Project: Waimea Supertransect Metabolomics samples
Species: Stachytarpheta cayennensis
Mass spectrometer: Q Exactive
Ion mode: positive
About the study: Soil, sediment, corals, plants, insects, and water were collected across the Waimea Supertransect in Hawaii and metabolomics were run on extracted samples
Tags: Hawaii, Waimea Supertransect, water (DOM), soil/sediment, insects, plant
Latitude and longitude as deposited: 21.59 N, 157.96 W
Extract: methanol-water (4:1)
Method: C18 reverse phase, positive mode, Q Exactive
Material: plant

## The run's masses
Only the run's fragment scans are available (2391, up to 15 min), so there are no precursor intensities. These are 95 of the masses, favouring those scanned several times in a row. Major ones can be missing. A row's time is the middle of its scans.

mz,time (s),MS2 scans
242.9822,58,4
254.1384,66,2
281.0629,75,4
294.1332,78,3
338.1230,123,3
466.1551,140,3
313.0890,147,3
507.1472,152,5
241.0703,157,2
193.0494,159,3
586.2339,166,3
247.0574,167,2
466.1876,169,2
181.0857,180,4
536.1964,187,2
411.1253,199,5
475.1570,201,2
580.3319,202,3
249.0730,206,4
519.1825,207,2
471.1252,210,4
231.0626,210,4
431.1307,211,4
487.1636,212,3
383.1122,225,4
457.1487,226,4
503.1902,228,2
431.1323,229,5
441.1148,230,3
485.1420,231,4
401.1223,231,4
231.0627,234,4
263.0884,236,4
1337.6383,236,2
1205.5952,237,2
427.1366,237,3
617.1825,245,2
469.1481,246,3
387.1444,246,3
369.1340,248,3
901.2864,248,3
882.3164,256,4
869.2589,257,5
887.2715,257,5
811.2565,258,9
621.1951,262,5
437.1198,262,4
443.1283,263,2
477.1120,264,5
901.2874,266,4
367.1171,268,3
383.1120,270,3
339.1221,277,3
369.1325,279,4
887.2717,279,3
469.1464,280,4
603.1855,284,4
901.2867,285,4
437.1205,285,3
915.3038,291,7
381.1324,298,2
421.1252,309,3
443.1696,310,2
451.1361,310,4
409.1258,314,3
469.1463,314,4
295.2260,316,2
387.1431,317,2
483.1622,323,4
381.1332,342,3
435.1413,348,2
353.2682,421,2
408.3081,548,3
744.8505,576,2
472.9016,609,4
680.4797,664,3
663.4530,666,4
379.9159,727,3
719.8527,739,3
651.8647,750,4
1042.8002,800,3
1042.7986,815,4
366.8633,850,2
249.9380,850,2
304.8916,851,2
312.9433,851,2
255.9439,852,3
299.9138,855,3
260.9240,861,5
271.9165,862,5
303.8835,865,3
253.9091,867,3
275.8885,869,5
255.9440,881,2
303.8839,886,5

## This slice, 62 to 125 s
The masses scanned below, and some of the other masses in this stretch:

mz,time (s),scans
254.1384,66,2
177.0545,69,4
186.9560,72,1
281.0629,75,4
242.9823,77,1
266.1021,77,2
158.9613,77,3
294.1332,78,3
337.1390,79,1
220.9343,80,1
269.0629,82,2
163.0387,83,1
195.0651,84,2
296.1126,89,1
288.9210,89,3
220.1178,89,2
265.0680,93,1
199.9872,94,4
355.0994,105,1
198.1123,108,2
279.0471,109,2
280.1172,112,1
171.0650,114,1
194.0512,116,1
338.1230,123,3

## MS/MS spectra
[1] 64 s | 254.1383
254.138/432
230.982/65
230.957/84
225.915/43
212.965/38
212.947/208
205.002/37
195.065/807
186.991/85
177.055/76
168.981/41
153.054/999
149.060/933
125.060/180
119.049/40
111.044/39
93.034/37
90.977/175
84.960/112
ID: The ion is C13H20NO4+. (p = 0.99).
Peak formulas, by exact mass: m/z 125.060 C7H9O2+; m/z 149.060 C9H9O2+; m/z 153.054 C8H9O3+; m/z 177.055 C10H9O3+; m/z 195.065 C10H11O4+ (loss of C3H9N); m/z 254.138 C13H20NO4+ (precursor)

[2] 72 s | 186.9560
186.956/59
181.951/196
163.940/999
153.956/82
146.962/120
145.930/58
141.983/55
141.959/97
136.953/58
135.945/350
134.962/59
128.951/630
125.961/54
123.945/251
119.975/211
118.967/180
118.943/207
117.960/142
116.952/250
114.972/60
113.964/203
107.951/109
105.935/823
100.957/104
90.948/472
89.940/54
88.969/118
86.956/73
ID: Reads as inorganic or metal-containing ion. (p = 0.80)

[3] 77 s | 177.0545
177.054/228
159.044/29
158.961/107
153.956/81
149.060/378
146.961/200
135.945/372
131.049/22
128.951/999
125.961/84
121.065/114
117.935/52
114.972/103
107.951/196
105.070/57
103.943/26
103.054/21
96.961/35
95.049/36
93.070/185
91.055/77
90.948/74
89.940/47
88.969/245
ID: Tentative composition C10H9O3+. Some main peaks are unassigned, so the spectrum may be mixed.

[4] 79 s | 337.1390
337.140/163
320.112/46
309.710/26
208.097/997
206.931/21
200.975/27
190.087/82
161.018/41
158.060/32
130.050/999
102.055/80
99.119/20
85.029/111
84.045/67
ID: Tentative composition C16H21N2O6+. (p = 0.81). Likely class: Carboxylic acids and derivatives.
Peak formulas, by exact mass: m/z 84.045 C4H6NO+; m/z 85.029 C4H5O2+; m/z 102.055 C4H8NO2+; m/z 130.050 C5H8NO3+; m/z 190.087 C11H12NO2+; m/z 208.097 C11H14NO3+; m/z 320.112 C16H18NO6+ (loss of NH3); m/z 337.140 C16H21N2O6+ (precursor)

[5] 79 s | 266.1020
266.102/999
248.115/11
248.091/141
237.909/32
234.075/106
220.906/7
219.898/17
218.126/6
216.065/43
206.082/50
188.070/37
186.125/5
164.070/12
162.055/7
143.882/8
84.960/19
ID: C13H16NO5+; most likely C13H15NO5 as [M+H]+. No structure assigned. (p = 0.71).
Peak formulas, by exact mass: m/z 162.055 C9H8NO2+; m/z 164.070 C9H10NO2+; m/z 188.070 C11H10NO2+ (loss of C2H6O3); m/z 206.082 C11H12NO3+ (loss of C2H4O2); m/z 216.065 C12H10NO3+; m/z 234.075 C12H12NO4+ (loss of CH4O); m/z 248.091 C13H14NO4+ (loss of H2O); m/z 266.102 C13H16NO5+ (precursor)

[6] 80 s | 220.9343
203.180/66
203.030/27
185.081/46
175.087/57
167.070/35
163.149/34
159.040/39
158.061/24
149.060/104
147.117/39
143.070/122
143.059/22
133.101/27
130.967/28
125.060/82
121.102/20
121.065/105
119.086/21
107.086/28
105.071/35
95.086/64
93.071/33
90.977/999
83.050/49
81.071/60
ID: No annotation.

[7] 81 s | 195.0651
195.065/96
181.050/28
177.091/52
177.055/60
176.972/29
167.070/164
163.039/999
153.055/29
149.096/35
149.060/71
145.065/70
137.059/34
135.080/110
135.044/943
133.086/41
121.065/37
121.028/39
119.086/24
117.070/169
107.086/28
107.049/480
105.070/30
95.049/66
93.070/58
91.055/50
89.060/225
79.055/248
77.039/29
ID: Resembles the [M+H-H2O]+ spectrum of Sinapyl alcohol (COc1cc(C=CCO)cc(OC)c1O, m/z 193.0859); the precursor differs by +O -CH2. (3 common, 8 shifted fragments) That gives C10H11O4+. The scaffold is a hypothesis.
Peak formulas, by exact mass: m/z 79.055 C6H7+; m/z 91.055 C7H7+; m/z 93.070 C7H9+; m/z 95.049 C6H7O+; m/z 105.070 C8H9+ (loss of C2H2O4); m/z 107.049 C7H7O+ (loss of C3H4O3); m/z 107.086 C8H11+ (loss of C2O4); m/z 121.028 C7H5O2+ (loss of C3H6O2); m/z 121.065 C8H9O+ (loss of C2H2O3); m/z 135.044 C8H7O2+ (loss of C2H4O2); m/z 137.059 C8H9O2+ (loss of C2H2O2); m/z 149.060 C9H9O2+ (loss of CH2O2); m/z 163.039 C9H7O3+ (loss of CH4O); m/z 167.070 C9H11O3+ (loss of CO); m/z 195.065 C10H11O4+ (precursor)

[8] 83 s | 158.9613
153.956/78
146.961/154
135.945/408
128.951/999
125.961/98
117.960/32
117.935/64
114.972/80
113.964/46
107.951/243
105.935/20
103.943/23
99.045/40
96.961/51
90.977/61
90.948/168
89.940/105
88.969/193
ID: Reads as inorganic or metal-containing ion. (p = 0.80)

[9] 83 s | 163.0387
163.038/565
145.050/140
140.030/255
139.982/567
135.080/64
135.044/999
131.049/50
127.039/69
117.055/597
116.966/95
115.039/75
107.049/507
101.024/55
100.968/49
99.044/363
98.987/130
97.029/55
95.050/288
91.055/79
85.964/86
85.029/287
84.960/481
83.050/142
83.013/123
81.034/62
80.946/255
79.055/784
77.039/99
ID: Mass differences fit CO to 135.044. Fragments with one fitting formula: 115.039 C5H7O3+, 107.049 C7H7O+, 101.024 C4H5O3+, 99.044 C5H7O2+, 97.029 C5H5O2+, 95.050 C6H7O+, 91.055 C7H7+, 85.029 C4H5O2+, 83.050 C5H7O+, 83.013 C4H3O2+, 81.034 C5H5O+, 77.039 C6H5+.

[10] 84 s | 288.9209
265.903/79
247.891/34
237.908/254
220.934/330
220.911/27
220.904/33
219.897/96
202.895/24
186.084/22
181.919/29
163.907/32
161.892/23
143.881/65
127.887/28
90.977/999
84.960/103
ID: Reads as inorganic or metal-containing ion. (p = 0.80)

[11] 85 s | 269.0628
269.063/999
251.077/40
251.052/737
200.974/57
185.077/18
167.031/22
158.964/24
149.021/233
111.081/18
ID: Tentative composition C10H14NaO7+. A better scan would help confirm this. (p = 0.88).
Candidates for C10H14O7 [M+Na]+, with the chance of each: 1-(furan-2-yl)-2,3,4,5,6-pentahydroxyhexan-1-one, O=C(c1ccco1)C(O)C(O)C(O)C(O)CO: 0.16; none of these: 0.84
Peak formulas, by exact mass: m/z 149.021 C6H6NaO3+; m/z 251.052 C10H12NaO6+ (loss of H2O); m/z 269.063 C10H14NaO7+ (precursor)

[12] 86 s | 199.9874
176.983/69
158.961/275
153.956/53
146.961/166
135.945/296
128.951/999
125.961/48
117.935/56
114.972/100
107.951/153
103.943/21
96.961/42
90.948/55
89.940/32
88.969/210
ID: Reads as inorganic or metal-containing ion. (p = 0.80)

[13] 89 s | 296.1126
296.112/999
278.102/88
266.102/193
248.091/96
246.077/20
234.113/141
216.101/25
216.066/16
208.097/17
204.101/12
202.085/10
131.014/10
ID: C14H18NO6+; most likely C14H17NO6 as [M+H]+. No structure assigned. (p = 0.72).
Peak formulas, by exact mass: m/z 204.101 C12H14NO2+ (loss of C2H4O4); m/z 208.097 C11H14NO3+ (loss of C3H4O3); m/z 216.066 C12H10NO3+; m/z 216.101 C13H14NO2+ (loss of CH4O4); m/z 234.113 C13H16NO3+ (loss of CH2O3); m/z 246.077 C13H12NO4+; m/z 248.091 C13H14NO4+ (loss of CH4O2); m/z 266.102 C13H16NO5+ (loss of CH2O); m/z 278.102 C14H16NO5+ (loss of H2O); m/z 296.112 C14H18NO6+ (precursor)

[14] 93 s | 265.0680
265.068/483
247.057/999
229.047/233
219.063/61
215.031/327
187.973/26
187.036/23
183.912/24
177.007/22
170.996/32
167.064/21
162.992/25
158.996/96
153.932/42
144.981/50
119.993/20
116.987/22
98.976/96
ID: C11H14NaO6+; most likely C11H14O6 as [M+Na]+. No structure assigned. (p = 0.95).
Candidates for C11H14O6 [M+Na]+, with the chance of each: COC(=O)C1=COC(O)C2C(C)=CC(O)C12O: 0.11; COC(=O)C1=COC(O)C2C1C=CC2(O)CO: 0.06; COC(=O)C1=COC(O)=C2C(C)(O)CCC12O: 0.04; COC(=O)C1=COC(O)C2C(CO)=CCC12O (in silico): 0.04; none of these: 0.75
Peak formulas, by exact mass: m/z 219.063 C10H12NaO4+ (loss of CH2O2); m/z 247.057 C11H12NaO5+ (loss of H2O); m/z 265.068 C11H14NaO6+ (precursor)

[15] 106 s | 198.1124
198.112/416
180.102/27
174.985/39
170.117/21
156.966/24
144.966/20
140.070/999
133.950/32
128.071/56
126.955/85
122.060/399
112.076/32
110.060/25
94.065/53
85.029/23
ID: The ion is C10H16NO3+. (p = 0.99).
Peak formulas, by exact mass: m/z 94.065 C6H8N+; m/z 122.060 C7H8NO+ (loss of C3H8O2); m/z 128.071 C6H10NO2+ (loss of C4H6O); m/z 140.070 C7H10NO2+ (loss of C3H6O); m/z 198.112 C10H16NO3+ (precursor)

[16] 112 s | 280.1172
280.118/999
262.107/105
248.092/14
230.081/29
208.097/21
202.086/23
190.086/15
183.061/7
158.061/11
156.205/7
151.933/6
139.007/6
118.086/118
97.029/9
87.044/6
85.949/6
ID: Tentative composition C14H18NO5+. This ion alone may not settle the call. (p = 0.72).
Peak formulas, by exact mass: m/z 87.044 C4H7O2+; m/z 97.029 C5H5O2+; m/z 118.086 C5H12NO2+; m/z 158.061 C10H8NO+; m/z 190.086 C11H12NO2+ (loss of C3H6O3); m/z 202.086 C12H12NO2+ (loss of C2H6O3); m/z 208.097 C11H14NO3+ (loss of C3H4O2); m/z 230.081 C13H12NO3+; m/z 248.092 C13H14NO4+ (loss of CH4O); m/z 262.107 C14H16NO4+ (loss of H2O); m/z 280.118 C14H18NO5+ (precursor)

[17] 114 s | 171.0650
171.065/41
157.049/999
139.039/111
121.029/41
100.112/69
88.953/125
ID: C8H11O4+; most likely C8H10O4 as [M+H]+. No structure assigned. (p = 0.98).
Candidates for C8H10O4 [M+H]+, with the chance of each: methyl 2,5-dimethyl-4-oxofuran-3-carboxylate, COC(=O)C1=C(C)OC(C)C1=O: 0.35; methyl 2-hydroxy-6-oxocyclohexene-1-carboxylate, COC(=O)C1=C(O)CCCC1=O: 0.11; methyl 3-ethyl-5-oxo-2H-furan-4-carboxylate, CCC1=C(C(=O)OC)C(=O)OC1: 0.03; none of these: 0.51
Peak formulas, by exact mass: m/z 121.029 C7H5O2+; m/z 139.039 C7H7O3+ (loss of CH4O); m/z 157.049 C7H9O4+ (loss of CH2); m/z 171.065 C8H11O4+ (precursor)

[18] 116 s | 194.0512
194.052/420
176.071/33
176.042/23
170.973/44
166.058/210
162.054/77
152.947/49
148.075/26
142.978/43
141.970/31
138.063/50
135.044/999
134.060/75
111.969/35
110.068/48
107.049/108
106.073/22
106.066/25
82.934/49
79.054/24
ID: Mass differences fit CO to 166.058.

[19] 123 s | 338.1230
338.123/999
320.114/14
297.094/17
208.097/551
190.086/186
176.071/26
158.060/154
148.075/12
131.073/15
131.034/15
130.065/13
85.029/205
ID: The ion is C16H20NO7+. (p = 1.00).
Peak formulas, by exact mass: m/z 85.029 C4H5O2+; m/z 158.060 C10H8NO+; m/z 176.071 C10H10NO2+; m/z 190.086 C11H12NO2+; m/z 208.097 C11H14NO3+; m/z 338.123 C16H20NO7+ (precursor)

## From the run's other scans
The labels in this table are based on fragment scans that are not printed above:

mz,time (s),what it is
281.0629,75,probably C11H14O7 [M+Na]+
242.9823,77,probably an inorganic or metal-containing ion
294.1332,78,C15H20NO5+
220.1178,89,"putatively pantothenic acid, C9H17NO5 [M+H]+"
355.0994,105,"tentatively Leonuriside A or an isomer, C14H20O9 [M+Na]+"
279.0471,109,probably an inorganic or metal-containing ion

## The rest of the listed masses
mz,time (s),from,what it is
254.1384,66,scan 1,C13H20NO4+
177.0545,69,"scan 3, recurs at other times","tentatively C10H9O3+ (the spectrum may be mixed) (perhaps background, or a peak's tail)"
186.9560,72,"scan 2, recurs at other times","probably an inorganic or metal-containing ion (perhaps background, or a peak's tail)"
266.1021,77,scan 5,probably C13H15NO5 [M+H]+
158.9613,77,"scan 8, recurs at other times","probably an inorganic or metal-containing ion (perhaps background, or a peak's tail)"
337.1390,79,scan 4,tentatively C16H21N2O6+
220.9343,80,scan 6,unlabelled
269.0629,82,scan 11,tentatively C10H14NaO7+
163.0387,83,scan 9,unlabelled
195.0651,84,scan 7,C10H11O4+
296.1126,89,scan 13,probably C14H17NO6 [M+H]+
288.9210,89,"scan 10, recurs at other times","probably an inorganic or metal-containing ion (perhaps background, or a peak's tail)"
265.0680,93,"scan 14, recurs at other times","probably C11H14O6 [M+Na]+ (perhaps background, or a peak's tail)"
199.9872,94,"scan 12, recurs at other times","probably an inorganic or metal-containing ion (perhaps background, or a peak's tail)"
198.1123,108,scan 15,C10H16NO3+
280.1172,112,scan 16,tentatively C14H18NO5+
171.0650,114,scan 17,probably C8H10O4 [M+H]+
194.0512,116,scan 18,unlabelled
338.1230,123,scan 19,C16H20NO7+